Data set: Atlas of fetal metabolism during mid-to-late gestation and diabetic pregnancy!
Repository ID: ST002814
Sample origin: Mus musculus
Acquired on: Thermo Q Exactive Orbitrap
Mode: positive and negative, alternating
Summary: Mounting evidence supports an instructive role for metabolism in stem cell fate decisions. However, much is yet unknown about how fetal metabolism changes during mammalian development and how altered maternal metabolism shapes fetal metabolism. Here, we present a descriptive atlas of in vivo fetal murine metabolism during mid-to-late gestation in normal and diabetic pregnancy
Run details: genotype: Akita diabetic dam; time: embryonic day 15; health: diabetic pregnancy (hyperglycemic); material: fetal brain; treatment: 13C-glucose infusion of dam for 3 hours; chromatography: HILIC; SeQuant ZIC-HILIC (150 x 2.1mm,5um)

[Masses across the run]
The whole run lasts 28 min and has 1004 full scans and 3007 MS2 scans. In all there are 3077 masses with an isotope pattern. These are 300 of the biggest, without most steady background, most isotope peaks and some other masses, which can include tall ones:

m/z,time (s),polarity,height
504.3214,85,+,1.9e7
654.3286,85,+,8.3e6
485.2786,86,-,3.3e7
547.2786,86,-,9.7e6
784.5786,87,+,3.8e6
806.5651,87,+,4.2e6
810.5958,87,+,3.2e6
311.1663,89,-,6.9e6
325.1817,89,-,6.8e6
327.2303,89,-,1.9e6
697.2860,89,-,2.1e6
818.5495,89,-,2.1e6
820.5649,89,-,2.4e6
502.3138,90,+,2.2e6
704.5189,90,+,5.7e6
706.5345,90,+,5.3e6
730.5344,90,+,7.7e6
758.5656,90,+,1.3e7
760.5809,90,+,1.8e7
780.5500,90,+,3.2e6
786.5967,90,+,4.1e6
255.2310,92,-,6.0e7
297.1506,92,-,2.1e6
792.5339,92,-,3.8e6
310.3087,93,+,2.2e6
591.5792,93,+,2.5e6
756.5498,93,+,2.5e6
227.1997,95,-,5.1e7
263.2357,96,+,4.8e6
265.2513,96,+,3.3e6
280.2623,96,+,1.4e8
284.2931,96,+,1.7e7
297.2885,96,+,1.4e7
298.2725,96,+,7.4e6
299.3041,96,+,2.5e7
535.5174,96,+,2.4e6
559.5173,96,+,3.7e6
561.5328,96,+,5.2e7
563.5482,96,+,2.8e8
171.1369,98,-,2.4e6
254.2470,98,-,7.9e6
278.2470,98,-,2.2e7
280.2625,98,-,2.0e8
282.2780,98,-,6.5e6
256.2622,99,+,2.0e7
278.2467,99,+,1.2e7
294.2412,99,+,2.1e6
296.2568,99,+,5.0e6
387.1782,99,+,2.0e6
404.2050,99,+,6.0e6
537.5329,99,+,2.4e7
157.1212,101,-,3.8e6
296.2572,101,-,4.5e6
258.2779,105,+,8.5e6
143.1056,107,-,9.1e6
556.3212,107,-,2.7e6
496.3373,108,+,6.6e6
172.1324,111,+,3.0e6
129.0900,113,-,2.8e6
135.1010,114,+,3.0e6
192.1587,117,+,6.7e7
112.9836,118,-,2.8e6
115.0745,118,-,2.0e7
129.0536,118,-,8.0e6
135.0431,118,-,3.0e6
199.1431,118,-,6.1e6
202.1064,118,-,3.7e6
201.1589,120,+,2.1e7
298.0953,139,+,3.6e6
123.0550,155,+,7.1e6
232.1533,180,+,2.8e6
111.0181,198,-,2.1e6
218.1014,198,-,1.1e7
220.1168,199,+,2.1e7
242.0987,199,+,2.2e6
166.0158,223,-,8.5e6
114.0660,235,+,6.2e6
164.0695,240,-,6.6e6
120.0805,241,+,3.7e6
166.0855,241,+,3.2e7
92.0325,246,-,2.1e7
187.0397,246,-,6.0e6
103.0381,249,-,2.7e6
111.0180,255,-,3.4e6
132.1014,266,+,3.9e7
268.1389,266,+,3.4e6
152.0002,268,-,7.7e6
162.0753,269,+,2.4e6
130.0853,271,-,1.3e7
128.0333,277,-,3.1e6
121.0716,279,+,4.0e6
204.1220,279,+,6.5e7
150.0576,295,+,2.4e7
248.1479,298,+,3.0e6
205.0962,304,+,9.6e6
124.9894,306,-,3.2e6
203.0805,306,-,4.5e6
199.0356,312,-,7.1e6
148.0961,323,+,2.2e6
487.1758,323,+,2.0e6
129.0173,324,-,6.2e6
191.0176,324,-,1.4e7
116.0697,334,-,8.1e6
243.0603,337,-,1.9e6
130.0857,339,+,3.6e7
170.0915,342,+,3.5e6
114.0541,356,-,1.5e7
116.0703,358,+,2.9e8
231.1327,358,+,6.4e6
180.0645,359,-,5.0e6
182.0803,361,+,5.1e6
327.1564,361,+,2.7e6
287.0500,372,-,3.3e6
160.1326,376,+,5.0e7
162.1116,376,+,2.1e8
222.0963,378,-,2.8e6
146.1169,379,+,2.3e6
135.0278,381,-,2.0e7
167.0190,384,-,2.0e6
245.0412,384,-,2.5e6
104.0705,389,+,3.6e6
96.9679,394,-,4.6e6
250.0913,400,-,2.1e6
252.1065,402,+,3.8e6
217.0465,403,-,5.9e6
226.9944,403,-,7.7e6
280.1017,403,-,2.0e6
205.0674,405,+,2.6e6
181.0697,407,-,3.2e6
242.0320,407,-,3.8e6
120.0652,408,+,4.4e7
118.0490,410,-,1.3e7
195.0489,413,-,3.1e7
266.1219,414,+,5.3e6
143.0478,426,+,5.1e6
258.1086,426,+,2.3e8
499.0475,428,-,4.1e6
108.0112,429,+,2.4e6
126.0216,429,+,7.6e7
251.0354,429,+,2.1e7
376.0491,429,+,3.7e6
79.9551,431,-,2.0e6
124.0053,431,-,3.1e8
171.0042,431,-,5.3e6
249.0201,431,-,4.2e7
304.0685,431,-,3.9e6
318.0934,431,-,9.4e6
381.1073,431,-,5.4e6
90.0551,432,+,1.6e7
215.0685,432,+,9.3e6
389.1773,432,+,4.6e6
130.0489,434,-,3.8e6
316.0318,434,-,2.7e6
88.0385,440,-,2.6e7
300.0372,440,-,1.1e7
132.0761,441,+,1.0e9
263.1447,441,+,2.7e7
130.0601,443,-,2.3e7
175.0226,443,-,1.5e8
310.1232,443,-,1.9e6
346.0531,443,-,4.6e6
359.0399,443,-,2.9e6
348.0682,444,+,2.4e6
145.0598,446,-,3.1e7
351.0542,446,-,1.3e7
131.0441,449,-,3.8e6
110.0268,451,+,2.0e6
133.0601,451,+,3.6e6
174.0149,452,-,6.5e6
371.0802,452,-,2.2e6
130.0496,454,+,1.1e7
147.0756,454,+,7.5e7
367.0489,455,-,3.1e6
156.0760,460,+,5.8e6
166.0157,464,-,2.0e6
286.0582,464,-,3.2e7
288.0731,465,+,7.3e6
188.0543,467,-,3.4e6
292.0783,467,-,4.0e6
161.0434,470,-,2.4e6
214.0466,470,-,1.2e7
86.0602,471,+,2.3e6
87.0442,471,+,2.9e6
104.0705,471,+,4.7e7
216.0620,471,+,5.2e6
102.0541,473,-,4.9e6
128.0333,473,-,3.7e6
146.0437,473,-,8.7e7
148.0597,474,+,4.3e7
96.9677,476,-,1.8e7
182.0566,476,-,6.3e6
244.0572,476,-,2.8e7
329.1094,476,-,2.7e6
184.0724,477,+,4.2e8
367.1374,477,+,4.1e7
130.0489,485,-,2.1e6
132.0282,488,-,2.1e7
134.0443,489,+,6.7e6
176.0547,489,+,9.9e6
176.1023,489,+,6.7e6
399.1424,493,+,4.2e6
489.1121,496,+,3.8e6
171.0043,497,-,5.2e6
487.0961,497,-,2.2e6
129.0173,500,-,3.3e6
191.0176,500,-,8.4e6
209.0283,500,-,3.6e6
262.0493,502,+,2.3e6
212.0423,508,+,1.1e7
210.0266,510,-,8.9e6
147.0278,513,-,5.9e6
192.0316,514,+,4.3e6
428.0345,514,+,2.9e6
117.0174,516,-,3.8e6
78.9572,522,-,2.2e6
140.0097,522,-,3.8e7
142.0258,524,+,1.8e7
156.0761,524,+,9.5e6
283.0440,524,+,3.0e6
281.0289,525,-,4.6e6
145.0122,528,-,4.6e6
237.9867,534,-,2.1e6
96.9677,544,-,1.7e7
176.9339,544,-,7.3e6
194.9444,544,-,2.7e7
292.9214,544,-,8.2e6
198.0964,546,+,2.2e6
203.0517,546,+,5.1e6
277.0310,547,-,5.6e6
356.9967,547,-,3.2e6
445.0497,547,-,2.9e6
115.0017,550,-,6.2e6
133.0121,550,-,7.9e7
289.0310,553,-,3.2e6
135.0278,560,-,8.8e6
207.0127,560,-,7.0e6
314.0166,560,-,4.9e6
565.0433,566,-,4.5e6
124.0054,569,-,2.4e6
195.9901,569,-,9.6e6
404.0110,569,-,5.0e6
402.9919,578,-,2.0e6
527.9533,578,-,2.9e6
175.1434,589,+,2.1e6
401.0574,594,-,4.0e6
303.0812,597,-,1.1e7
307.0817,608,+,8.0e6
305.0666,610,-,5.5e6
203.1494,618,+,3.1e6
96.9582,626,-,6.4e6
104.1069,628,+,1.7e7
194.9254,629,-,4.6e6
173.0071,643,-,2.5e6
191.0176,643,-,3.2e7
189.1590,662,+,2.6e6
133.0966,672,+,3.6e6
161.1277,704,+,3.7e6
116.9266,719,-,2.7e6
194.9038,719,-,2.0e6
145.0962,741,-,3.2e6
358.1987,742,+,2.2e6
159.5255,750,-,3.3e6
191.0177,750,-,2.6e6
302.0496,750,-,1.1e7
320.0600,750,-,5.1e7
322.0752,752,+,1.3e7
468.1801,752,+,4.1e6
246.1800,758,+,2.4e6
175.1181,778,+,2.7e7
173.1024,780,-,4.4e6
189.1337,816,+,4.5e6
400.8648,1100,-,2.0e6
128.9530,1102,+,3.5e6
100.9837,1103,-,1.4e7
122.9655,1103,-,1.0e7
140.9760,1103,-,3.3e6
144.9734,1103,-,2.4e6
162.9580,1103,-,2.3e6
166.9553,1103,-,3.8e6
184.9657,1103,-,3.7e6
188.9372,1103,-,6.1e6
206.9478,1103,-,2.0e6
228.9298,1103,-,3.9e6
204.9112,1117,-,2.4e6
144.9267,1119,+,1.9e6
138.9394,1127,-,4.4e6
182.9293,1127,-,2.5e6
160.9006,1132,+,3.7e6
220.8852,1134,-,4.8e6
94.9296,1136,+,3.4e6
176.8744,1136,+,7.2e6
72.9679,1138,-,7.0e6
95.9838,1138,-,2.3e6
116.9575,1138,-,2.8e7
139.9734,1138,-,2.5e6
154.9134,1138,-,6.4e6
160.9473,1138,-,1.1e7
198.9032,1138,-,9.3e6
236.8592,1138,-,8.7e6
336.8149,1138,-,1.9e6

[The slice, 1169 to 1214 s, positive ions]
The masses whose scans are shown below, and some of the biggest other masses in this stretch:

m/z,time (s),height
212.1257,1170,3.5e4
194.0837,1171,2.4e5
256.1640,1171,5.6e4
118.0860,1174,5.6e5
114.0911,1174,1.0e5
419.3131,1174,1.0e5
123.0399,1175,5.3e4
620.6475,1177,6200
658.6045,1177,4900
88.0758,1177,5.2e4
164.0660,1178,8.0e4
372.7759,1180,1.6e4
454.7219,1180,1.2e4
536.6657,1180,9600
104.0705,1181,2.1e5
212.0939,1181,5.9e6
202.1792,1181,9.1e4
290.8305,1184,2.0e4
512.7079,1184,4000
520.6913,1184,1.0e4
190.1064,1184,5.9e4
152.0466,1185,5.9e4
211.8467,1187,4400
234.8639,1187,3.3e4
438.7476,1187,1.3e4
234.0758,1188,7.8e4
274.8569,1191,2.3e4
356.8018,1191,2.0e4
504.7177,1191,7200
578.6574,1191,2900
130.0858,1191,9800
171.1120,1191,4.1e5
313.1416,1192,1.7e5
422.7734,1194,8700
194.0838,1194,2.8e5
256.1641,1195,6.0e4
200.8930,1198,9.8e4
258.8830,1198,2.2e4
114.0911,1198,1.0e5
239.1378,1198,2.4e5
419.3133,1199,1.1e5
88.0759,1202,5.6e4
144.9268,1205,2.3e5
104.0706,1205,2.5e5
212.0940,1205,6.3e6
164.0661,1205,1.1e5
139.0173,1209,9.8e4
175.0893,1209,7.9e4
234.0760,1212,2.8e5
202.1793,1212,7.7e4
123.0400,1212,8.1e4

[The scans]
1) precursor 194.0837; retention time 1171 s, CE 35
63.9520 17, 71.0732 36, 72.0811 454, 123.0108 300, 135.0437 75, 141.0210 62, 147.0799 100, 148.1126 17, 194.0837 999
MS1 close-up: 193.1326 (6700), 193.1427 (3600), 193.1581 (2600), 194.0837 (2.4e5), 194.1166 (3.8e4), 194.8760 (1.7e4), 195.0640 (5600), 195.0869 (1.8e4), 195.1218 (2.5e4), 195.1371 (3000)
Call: Ion formula probably C7H16NO3S+.
Annotated peaks: 72.0811 = C4H10N+; 123.0108 = C3H7O3S+ (C4H9N lost); 194.0837 = C7H16NO3S+ (precursor)

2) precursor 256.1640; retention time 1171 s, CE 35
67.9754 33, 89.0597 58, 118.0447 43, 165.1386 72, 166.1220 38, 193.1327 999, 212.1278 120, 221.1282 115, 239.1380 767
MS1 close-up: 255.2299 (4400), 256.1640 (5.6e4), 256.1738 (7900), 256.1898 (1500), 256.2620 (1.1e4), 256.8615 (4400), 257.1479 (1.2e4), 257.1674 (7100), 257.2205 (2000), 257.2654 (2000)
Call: Likely formula C12H18N2O3 ([M+NH4]+, ion C12H22N3O3+).
Annotated peaks: 165.1386 = C10H17N2+ (C2H5NO3 lost); 193.1327 = C11H17N2O+ (CH5NO2 lost); 212.1278 = C11H18NO3+ (CH4N2 lost); 221.1282 = C12H17N2O2+ (H2O + NH3 lost); 239.1380 = C12H19N2O3+ (NH3 lost)

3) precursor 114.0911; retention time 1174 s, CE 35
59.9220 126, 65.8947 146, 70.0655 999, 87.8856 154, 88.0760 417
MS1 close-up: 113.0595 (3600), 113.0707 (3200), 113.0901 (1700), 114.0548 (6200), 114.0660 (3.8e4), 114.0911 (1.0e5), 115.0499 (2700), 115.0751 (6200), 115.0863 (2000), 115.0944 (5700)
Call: Composition C6H12NO+; not identified further.
Annotated peaks: 70.0655 = C4H8N+ (C2H4O lost); 88.0760 = C4H10NO+ (C2H2 lost)
Structure candidates for C6H11NO [M+H]+, most likely first: 2,4,5-trimethyl-2,5-dihydro-1,3-oxazole, CC1=NC(C)OC1C, p=0.26; something else, p=0.74

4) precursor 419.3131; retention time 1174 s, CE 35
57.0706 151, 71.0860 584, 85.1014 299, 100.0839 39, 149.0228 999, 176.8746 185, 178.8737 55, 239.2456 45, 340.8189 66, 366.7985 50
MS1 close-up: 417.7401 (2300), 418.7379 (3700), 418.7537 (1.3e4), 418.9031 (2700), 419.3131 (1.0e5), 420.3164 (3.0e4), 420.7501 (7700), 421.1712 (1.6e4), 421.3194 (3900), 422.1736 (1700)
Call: Likely formula C26H42O4 ([M+H]+, ion C26H43O4+). Class: Benzene and substituted derivatives.
Annotated peaks: 57.0706 = C4H9+; 71.0860 = C5H11+; 85.1014 = C6H13+; 149.0228 = C8H5O3+

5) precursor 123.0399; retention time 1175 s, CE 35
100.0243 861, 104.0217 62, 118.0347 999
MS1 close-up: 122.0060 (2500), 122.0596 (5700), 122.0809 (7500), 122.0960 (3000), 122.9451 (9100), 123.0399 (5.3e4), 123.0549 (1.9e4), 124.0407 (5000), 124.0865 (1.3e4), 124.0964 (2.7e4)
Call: Reads as magnesium adduct ion (MgC4H7N2O+). This scan alone may not settle the call.

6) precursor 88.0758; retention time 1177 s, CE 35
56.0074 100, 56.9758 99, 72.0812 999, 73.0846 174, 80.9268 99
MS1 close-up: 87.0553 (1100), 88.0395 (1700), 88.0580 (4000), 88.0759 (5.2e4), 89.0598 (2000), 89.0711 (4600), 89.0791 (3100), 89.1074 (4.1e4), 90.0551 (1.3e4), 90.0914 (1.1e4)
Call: Fragments with one fitting formula: 72.0812 C4H10N+. Tentative formulas, best first: C4H10NO+, score 0.09.

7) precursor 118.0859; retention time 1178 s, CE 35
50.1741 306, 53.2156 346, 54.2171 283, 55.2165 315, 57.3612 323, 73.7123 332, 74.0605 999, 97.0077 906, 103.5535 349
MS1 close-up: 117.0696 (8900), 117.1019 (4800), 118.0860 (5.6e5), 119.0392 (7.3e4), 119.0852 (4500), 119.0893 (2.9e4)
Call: Composition C5H12NO2+; not identified further. This scan alone may not settle the call. Some main peaks are unassigned, so the spectrum may be mixed.

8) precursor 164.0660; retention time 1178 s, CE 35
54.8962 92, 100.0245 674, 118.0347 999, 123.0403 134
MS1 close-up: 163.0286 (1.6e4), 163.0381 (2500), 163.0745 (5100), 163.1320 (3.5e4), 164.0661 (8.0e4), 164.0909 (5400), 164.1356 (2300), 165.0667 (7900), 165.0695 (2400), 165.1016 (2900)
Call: Reads as magnesium adduct ion (MgC6H10N3O+).

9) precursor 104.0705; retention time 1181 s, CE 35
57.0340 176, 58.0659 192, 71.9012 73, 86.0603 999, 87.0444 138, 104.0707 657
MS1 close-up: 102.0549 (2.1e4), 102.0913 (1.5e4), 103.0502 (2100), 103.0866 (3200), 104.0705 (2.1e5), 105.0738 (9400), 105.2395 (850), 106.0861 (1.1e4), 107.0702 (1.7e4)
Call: Tentatively 3-aminoisobutanoic acid, CC(CN)C(=O)O (C4H9NO2, [M+H]+).
Annotated peaks: 57.0340 = C3H5O+ (CH5NO lost); 58.0659 = C3H8N+ (CH2O2 lost); 86.0603 = C4H8NO+ (H2O lost); 87.0444 = C4H7O2+ (NH3 lost); 104.0707 = C4H10NO2+ (precursor)
Structure candidates for C4H9NO2 [M+H]+, most likely first: 3-aminoisobutanoic acid, CC(CN)C(=O)O, p=0.62; something else, p=0.38

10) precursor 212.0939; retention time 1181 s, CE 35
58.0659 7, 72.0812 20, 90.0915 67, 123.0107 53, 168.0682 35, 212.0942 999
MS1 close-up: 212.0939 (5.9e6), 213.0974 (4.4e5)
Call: Composition C7H18NO4S+; not identified further. Class: Organic sulfonic acids and derivatives.
Annotated peaks: 58.0659 = C3H8N+; 72.0812 = C4H10N+; 90.0915 = C4H12NO+; 123.0107 = C3H7O3S+ (C4H11NO lost); 168.0682 = C5H14NO3S+ (C2H4O lost); 212.0942 = C7H18NO4S+ (precursor)

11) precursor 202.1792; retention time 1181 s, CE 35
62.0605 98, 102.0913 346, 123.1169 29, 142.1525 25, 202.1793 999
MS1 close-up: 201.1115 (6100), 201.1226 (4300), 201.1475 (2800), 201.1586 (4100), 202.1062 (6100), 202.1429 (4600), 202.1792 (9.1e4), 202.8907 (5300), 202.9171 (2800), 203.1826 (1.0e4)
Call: [M+H]+ of C11H23NO2, probably 4-Hydroxy-1-(2-hydroxyethyl)-2,2,6,6-tetramethylpiperidine, CC1(C)CC(O)CC(C)(C)N1CCO. Class: Piperidines.
Annotated peaks: 62.0605 = C2H8NO+; 102.0913 = C5H12NO+; 123.1169 = C9H15+; 202.1793 = C11H24NO2+ (precursor)
Structure candidates for C11H23NO2 [M+H]+, most likely first: 4-Hydroxy-1-(2-hydroxyethyl)-2,2,6,6-tetramethylpiperidine, CC1(C)CC(O)CC(C)(C)N1CCO, p=0.78; 1-(2-hydroxyethyl)-2,2,5,6-tetramethylpiperidin-4-ol, CC1C(O)CC(C)(C)N(CCO)C1C, p=0.04; 1-(2-hydroxyethyl)-2,2,5,5-tetramethylpiperidin-4-ol, CC1(C)CN(CCO)C(C)(C)CC1O, p=0.04; something else, p=0.14

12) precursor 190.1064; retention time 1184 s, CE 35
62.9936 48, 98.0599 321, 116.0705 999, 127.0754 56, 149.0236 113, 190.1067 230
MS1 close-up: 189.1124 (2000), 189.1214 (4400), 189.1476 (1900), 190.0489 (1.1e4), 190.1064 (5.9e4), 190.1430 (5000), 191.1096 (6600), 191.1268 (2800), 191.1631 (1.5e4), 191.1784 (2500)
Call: Composition C8H16NO4+; not identified further. Class: Carboxylic acids and derivatives.
Annotated peaks: 98.0599 = C5H8NO+ (C3H8O3 lost); 116.0705 = C5H10NO2+ (C3H6O2 lost); 127.0754 = C7H11O2+ (CH5NO2 lost); 190.1067 = C8H16NO4+ (precursor)

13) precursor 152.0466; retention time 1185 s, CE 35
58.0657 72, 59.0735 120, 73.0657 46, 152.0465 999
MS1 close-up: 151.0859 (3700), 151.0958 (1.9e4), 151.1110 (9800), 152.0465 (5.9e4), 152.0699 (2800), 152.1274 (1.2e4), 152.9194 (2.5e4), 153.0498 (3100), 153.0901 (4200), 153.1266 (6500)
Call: Ion formula probably C6H11KNO+. This ion alone may not settle the call.
Annotated peaks: 58.0657 = C3H8N+ (C3H3KO lost); 73.0657 = C4H9O+ (C2H2KN lost); 152.0465 = C6H11KNO+ (precursor)

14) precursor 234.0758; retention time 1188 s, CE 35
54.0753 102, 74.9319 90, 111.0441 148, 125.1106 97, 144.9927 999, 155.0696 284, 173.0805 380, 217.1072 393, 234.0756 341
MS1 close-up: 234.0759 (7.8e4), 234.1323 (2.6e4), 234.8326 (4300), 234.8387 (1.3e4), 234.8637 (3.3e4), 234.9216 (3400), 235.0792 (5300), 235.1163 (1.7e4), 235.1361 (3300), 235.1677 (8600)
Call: Composition C7H17NNaO4S+; not identified further. This ion alone may not settle the call.

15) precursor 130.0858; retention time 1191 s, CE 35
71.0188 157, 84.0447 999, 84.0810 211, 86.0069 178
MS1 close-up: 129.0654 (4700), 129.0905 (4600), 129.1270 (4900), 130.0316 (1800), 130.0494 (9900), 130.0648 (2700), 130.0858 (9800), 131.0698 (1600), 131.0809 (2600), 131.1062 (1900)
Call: Composition C6H12NO2+; not identified further.
Annotated peaks: 84.0447 = C4H6NO+ (C2H6O lost); 84.0810 = C5H10N+ (CH2O2 lost)

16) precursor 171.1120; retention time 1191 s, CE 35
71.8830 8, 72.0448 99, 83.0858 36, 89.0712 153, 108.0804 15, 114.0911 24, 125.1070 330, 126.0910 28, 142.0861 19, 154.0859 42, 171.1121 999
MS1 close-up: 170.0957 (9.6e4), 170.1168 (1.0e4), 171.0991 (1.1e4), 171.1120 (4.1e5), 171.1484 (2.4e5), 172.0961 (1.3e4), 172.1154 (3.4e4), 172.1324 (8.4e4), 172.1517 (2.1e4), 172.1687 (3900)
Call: Composition C8H15N2O2+; not identified further.
Annotated peaks: 72.0448 = C3H6NO+ (C5H9NO lost); 83.0858 = C6H11+ (C2H4N2O2 lost); 89.0712 = C3H9N2O+ (C5H6O lost); 108.0804 = C7H10N+ (CH5NO2 lost); 114.0911 = C6H12NO+ (C2H3NO lost); 125.1070 = C7H13N2+ (CH2O2 lost); 126.0910 = C7H12NO+ (CH3NO lost); 142.0861 = C7H12NO2+ (CH3N lost); 154.0859 = C8H12NO2+ (NH3 lost); 171.1121 = C8H15N2O2+ (precursor)
Structure candidates for C8H14N2O2 [M+H]+, most likely first: 1,5-diazecane-2,6-dione, O=C1CCCCNC(=O)CCN1, p=0.10; something else, p=0.90

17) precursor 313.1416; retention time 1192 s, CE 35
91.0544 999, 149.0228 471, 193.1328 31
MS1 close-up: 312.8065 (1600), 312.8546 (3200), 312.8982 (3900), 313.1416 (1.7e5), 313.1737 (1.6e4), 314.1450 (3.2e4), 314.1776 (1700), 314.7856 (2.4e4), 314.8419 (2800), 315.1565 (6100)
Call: [M+H]+ of C19H20O4; probably Benzyl butyl phthalate, CCCCOC(=O)c1ccccc1C(=O)OCc1ccccc1 or a near isomer. Class: Benzene and substituted derivatives.
Annotated peaks: 91.0544 = C7H7+; 149.0228 = C8H5O3+

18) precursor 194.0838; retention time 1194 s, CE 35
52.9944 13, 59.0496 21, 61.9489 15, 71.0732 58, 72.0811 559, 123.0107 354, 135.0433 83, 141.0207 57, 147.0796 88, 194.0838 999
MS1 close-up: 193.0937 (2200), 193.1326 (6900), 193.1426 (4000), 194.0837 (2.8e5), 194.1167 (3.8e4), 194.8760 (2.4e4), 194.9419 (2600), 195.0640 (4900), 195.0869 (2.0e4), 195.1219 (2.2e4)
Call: Ion formula probably C7H16NO3S+.
Annotated peaks: 72.0811 = C4H10N+; 123.0107 = C3H7O3S+ (C4H9N lost); 194.0838 = C7H16NO3S+ (precursor)

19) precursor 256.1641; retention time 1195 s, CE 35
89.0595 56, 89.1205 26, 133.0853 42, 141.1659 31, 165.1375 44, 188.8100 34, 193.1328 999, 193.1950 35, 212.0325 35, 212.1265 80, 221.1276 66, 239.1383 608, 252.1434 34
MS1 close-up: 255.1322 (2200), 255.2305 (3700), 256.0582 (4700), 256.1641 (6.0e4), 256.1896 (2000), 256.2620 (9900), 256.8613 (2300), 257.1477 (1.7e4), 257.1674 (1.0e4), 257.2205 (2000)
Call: Likely formula C12H18N2O3 ([M+NH4]+, ion C12H22N3O3+).
Annotated peaks: 165.1375 = C10H17N2+ (C2H5NO3 lost); 193.1328 = C11H17N2O+ (CH5NO2 lost); 221.1276 = C12H17N2O2+ (H2O + NH3 lost); 239.1383 = C12H19N2O3+ (NH3 lost)

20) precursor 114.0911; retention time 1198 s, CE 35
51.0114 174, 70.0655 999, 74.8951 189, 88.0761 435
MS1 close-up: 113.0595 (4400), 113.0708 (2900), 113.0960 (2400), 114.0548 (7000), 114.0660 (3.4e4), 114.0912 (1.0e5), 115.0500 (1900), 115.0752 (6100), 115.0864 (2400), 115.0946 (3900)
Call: Composition C6H12NO+; not identified further.
Annotated peaks: 70.0655 = C4H8N+ (C2H4O lost); 88.0761 = C4H10NO+ (C2H2 lost)
Structure candidates for C6H11NO [M+H]+, most likely first: 2,4,5-trimethyl-2,5-dihydro-1,3-oxazole, CC1=NC(C)OC1C, p=0.26; something else, p=0.74

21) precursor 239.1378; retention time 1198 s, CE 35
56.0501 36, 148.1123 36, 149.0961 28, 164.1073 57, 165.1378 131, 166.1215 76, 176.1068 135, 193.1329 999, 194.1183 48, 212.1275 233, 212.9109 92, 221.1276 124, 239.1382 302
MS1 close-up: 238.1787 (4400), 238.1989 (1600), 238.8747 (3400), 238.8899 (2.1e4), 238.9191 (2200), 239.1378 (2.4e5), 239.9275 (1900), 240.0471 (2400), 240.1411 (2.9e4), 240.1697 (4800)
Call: Composition C12H19N2O3+; not identified further. Class: Carboxylic acids and derivatives.
Annotated peaks: 164.1073 = C10H14NO+ (C2H5NO2 lost); 165.1378 = C10H17N2+ (C2H2O3 lost); 166.1215 = C10H16NO+ (C2H3NO2 lost); 176.1068 = C11H14NO+ (CH5NO2 lost); 193.1329 = C11H17N2O+ (CH2O2 lost); 194.1183 = C11H16NO2+ (CH3NO lost); 212.1275 = C11H18NO3+ (HCN lost); 221.1276 = C12H17N2O2+ (H2O lost); 239.1382 = C12H19N2O3+ (precursor)

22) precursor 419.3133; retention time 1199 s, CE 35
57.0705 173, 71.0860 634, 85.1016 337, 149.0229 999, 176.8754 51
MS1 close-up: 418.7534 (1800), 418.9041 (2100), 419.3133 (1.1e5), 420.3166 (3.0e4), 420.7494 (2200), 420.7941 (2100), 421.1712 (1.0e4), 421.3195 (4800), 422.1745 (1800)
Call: Precursor ion composition C26H43O4+; no structure assigned.
Annotated peaks: 57.0705 = C4H9+; 71.0860 = C5H11+; 85.1016 = C6H13+; 149.0229 = C8H5O3+

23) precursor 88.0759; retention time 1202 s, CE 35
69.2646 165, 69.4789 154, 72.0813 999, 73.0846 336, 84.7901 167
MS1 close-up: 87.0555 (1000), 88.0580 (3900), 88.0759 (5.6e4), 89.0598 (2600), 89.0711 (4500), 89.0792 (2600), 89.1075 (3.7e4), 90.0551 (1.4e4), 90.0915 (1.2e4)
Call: Composition C4H10NO+; not identified further.

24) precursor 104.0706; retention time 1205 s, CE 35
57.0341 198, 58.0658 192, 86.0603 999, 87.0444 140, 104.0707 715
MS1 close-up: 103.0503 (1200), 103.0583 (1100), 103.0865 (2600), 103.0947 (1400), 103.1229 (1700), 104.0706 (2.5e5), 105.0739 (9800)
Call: Tentatively 3-aminoisobutanoic acid, CC(CN)C(=O)O (C4H9NO2, [M+H]+).
Annotated peaks: 57.0341 = C3H5O+ (CH5NO lost); 58.0658 = C3H8N+ (CH2O2 lost); 86.0603 = C4H8NO+ (H2O lost); 87.0444 = C4H7O2+ (NH3 lost); 104.0707 = C4H10NO2+ (precursor)
Structure candidates for C4H9NO2 [M+H]+, most likely first: 3-aminoisobutanoic acid, CC(CN)C(=O)O, p=0.62; something else, p=0.38

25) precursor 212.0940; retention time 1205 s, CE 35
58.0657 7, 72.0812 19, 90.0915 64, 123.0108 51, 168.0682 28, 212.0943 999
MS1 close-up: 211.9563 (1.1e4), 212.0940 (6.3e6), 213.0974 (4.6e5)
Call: Composition C7H18NO4S+; not identified further.
Annotated peaks: 58.0657 = C3H8N+; 72.0812 = C4H10N+; 90.0915 = C4H12NO+; 123.0108 = C3H7O3S+ (C4H11NO lost); 168.0682 = C5H14NO3S+ (C2H4O lost); 212.0943 = C7H18NO4S+ (precursor)

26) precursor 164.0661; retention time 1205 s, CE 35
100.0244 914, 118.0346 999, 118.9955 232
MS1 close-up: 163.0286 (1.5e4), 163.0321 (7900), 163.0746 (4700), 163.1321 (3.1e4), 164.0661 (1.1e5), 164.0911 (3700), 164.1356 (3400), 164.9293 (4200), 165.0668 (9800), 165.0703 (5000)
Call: Reads as magnesium adduct ion (MgC6H10N3O+). This scan alone may not settle the call.

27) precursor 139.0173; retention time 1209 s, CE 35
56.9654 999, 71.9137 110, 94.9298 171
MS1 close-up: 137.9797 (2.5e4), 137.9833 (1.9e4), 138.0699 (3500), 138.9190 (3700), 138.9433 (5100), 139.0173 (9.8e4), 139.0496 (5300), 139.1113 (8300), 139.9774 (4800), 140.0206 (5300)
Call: Reads as calcium adduct ion (CaC4H7N2O+). This scan alone may not settle the call.

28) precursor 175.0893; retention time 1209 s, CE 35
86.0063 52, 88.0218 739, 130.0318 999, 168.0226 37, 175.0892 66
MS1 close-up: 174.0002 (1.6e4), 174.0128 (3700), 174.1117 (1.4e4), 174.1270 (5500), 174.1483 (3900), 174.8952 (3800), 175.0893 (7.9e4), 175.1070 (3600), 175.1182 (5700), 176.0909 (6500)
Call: Tentatively N,N-dimethylmorpholine-4-carbothioamide, CN(C)C(=S)N1CCOCC1 (C7H14N2OS, [M+H]+).
Annotated peaks: 86.0063 = C3H4NS+ (C4H11NO lost); 88.0218 = C3H6NS+ (C4H9NO lost); 130.0318 = C5H8NOS+ (C2H7N lost); 175.0892 = C7H15N2OS+ (precursor)
Structure candidates for C7H14N2OS [M+H]+, most likely first: N,N-dimethylmorpholine-4-carbothioamide, CN(C)C(=S)N1CCOCC1, p=0.59; something else, p=0.41

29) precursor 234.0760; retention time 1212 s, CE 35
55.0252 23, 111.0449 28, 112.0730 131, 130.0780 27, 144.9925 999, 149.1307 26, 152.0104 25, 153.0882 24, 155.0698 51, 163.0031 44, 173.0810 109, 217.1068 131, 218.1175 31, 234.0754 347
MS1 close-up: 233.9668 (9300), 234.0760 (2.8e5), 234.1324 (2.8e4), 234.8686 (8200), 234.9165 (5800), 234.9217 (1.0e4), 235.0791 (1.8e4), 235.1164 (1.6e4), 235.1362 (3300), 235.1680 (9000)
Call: Tentatively C[N+](C)(CCO)CCCS(=O)(=O)[O-] (C7H17NO4S, [M+Na]+). Class: Organic sulfonic acids and derivatives.
Annotated peaks: 112.0730 = C4H11NNaO+; 144.9925 = C3H6NaO3S+ (C4H11NO lost); 163.0031 = C3H8NaO4S+ (C4H9N lost); 234.0754 = C7H17NNaO4S+ (precursor)
Structure candidates for C7H17NO4S [M+Na]+, most likely first: C[N+](C)(CCO)CCCS(=O)(=O)[O-], p=0.59; something else, p=0.41

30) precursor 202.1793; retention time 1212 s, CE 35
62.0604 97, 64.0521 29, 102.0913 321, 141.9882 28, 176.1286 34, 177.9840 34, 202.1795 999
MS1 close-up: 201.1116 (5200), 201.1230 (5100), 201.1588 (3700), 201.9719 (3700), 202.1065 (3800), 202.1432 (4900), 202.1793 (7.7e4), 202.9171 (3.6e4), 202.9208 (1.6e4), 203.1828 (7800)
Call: [M+H]+ of C11H23NO2, probably 4-Hydroxy-1-(2-hydroxyethyl)-2,2,6,6-tetramethylpiperidine, CC1(C)CC(O)CC(C)(C)N1CCO.
Annotated peaks: 62.0604 = C2H8NO+; 102.0913 = C5H12NO+; 202.1795 = C11H24NO2+ (precursor)
Structure candidates for C11H23NO2 [M+H]+, most likely first: 4-Hydroxy-1-(2-hydroxyethyl)-2,2,6,6-tetramethylpiperidine, CC1(C)CC(O)CC(C)(C)N1CCO, p=0.75; something else, p=0.25

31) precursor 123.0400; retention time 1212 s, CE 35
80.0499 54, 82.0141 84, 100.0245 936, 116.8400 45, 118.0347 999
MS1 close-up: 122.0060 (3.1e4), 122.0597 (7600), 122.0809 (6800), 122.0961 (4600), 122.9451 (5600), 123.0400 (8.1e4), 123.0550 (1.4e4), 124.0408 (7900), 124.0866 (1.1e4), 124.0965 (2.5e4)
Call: Reads as magnesium adduct ion (MgC4H7N2O+).

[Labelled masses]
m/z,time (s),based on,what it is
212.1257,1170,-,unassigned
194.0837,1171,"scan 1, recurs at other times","tentatively C7H16NO3S+ (perhaps background, or a peak's tail)"
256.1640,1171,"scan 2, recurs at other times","probably C12H18N2O3 [M+NH4]+ (perhaps background, or a peak's tail)"
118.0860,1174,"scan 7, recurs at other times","probably C5H12NO2+ (the spectrum may be mixed) (perhaps background, or a peak's tail)"
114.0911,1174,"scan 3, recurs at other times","C6H12NO+ (perhaps background, or a peak's tail)"
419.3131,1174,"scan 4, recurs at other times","probably C26H42O4 [M+H]+ (perhaps background, or a peak's tail)"
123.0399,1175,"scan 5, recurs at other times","probably a magnesium adduct ion (perhaps background, or a peak's tail)"
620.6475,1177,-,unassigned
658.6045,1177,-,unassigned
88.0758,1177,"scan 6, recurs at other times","unassigned (perhaps background, or a peak's tail)"
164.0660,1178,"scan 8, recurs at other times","probably a magnesium adduct ion (perhaps background, or a peak's tail)"
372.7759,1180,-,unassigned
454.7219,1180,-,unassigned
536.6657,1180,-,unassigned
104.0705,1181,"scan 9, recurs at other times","tentatively 3-aminoisobutanoic acid, C4H9NO2 [M+H]+ (perhaps background, or a peak's tail)"
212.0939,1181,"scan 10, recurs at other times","C7H18NO4S+ (perhaps background, or a peak's tail)"
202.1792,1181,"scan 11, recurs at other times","likely 4-Hydroxy-1-(2-hydroxyethyl)-2,2,6,6-tetramethylpiperidine, C11H23NO2 [M+H]+, usually a lab contaminant (perhaps background, or a peak's tail)"
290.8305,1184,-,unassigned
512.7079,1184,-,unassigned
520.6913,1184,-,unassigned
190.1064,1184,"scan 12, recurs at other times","C8H16NO4+ (perhaps background, or a peak's tail)"
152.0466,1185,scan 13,tentatively C6H11KNO+
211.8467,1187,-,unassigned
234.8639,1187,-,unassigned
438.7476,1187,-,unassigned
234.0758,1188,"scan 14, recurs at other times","probably C7H17NNaO4S+ (perhaps background, or a peak's tail)"
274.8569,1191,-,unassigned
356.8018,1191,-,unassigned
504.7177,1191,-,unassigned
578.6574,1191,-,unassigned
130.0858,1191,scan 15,C6H12NO2+
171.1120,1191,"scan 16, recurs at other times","C8H15N2O2+ (perhaps background, or a peak's tail)"
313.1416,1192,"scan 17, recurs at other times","likely Benzyl butyl phthalate or an isomer, C19H20O4 [M+H]+, usually a lab contaminant (perhaps background, or a peak's tail)"
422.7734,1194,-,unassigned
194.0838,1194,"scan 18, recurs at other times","tentatively C7H16NO3S+ (perhaps background, or a peak's tail)"
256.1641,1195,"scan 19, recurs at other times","probably C12H18N2O3 [M+NH4]+ (perhaps background, or a peak's tail)"
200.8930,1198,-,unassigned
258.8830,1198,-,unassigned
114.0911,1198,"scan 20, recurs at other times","C6H12NO+ (perhaps background, or a peak's tail)"
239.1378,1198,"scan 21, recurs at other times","C12H19N2O3+ (perhaps background, or a peak's tail)"
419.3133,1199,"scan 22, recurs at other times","C26H43O4+ (perhaps background, or a peak's tail)"
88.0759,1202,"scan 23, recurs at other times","probably C4H10NO+ (perhaps background, or a peak's tail)"
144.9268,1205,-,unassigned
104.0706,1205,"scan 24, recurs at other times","tentatively 3-aminoisobutanoic acid, C4H9NO2 [M+H]+ (perhaps background, or a peak's tail)"
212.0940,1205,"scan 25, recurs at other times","C7H18NO4S+ (perhaps background, or a peak's tail)"
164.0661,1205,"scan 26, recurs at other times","probably a magnesium adduct ion (perhaps background, or a peak's tail)"
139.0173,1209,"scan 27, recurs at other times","probably a calcium adduct ion (perhaps background, or a peak's tail)"
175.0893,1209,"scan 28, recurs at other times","tentatively N,N-dimethylmorpholine-4-carbothioamide, C7H14N2OS [M+H]+ (perhaps background, or a peak's tail)"
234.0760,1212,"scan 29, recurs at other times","tentatively C[N+](C)(CCO)CCCS(=O)(=O)[O-], C7H17NO4S [M+Na]+, usually a lab contaminant (perhaps background, or a peak's tail)"
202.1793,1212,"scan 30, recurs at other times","likely 4-Hydroxy-1-(2-hydroxyethyl)-2,2,6,6-tetramethylpiperidine, C11H23NO2 [M+H]+, usually a lab contaminant (perhaps background, or a peak's tail)"
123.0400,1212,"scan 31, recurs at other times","probably a magnesium adduct ion (perhaps background, or a peak's tail)"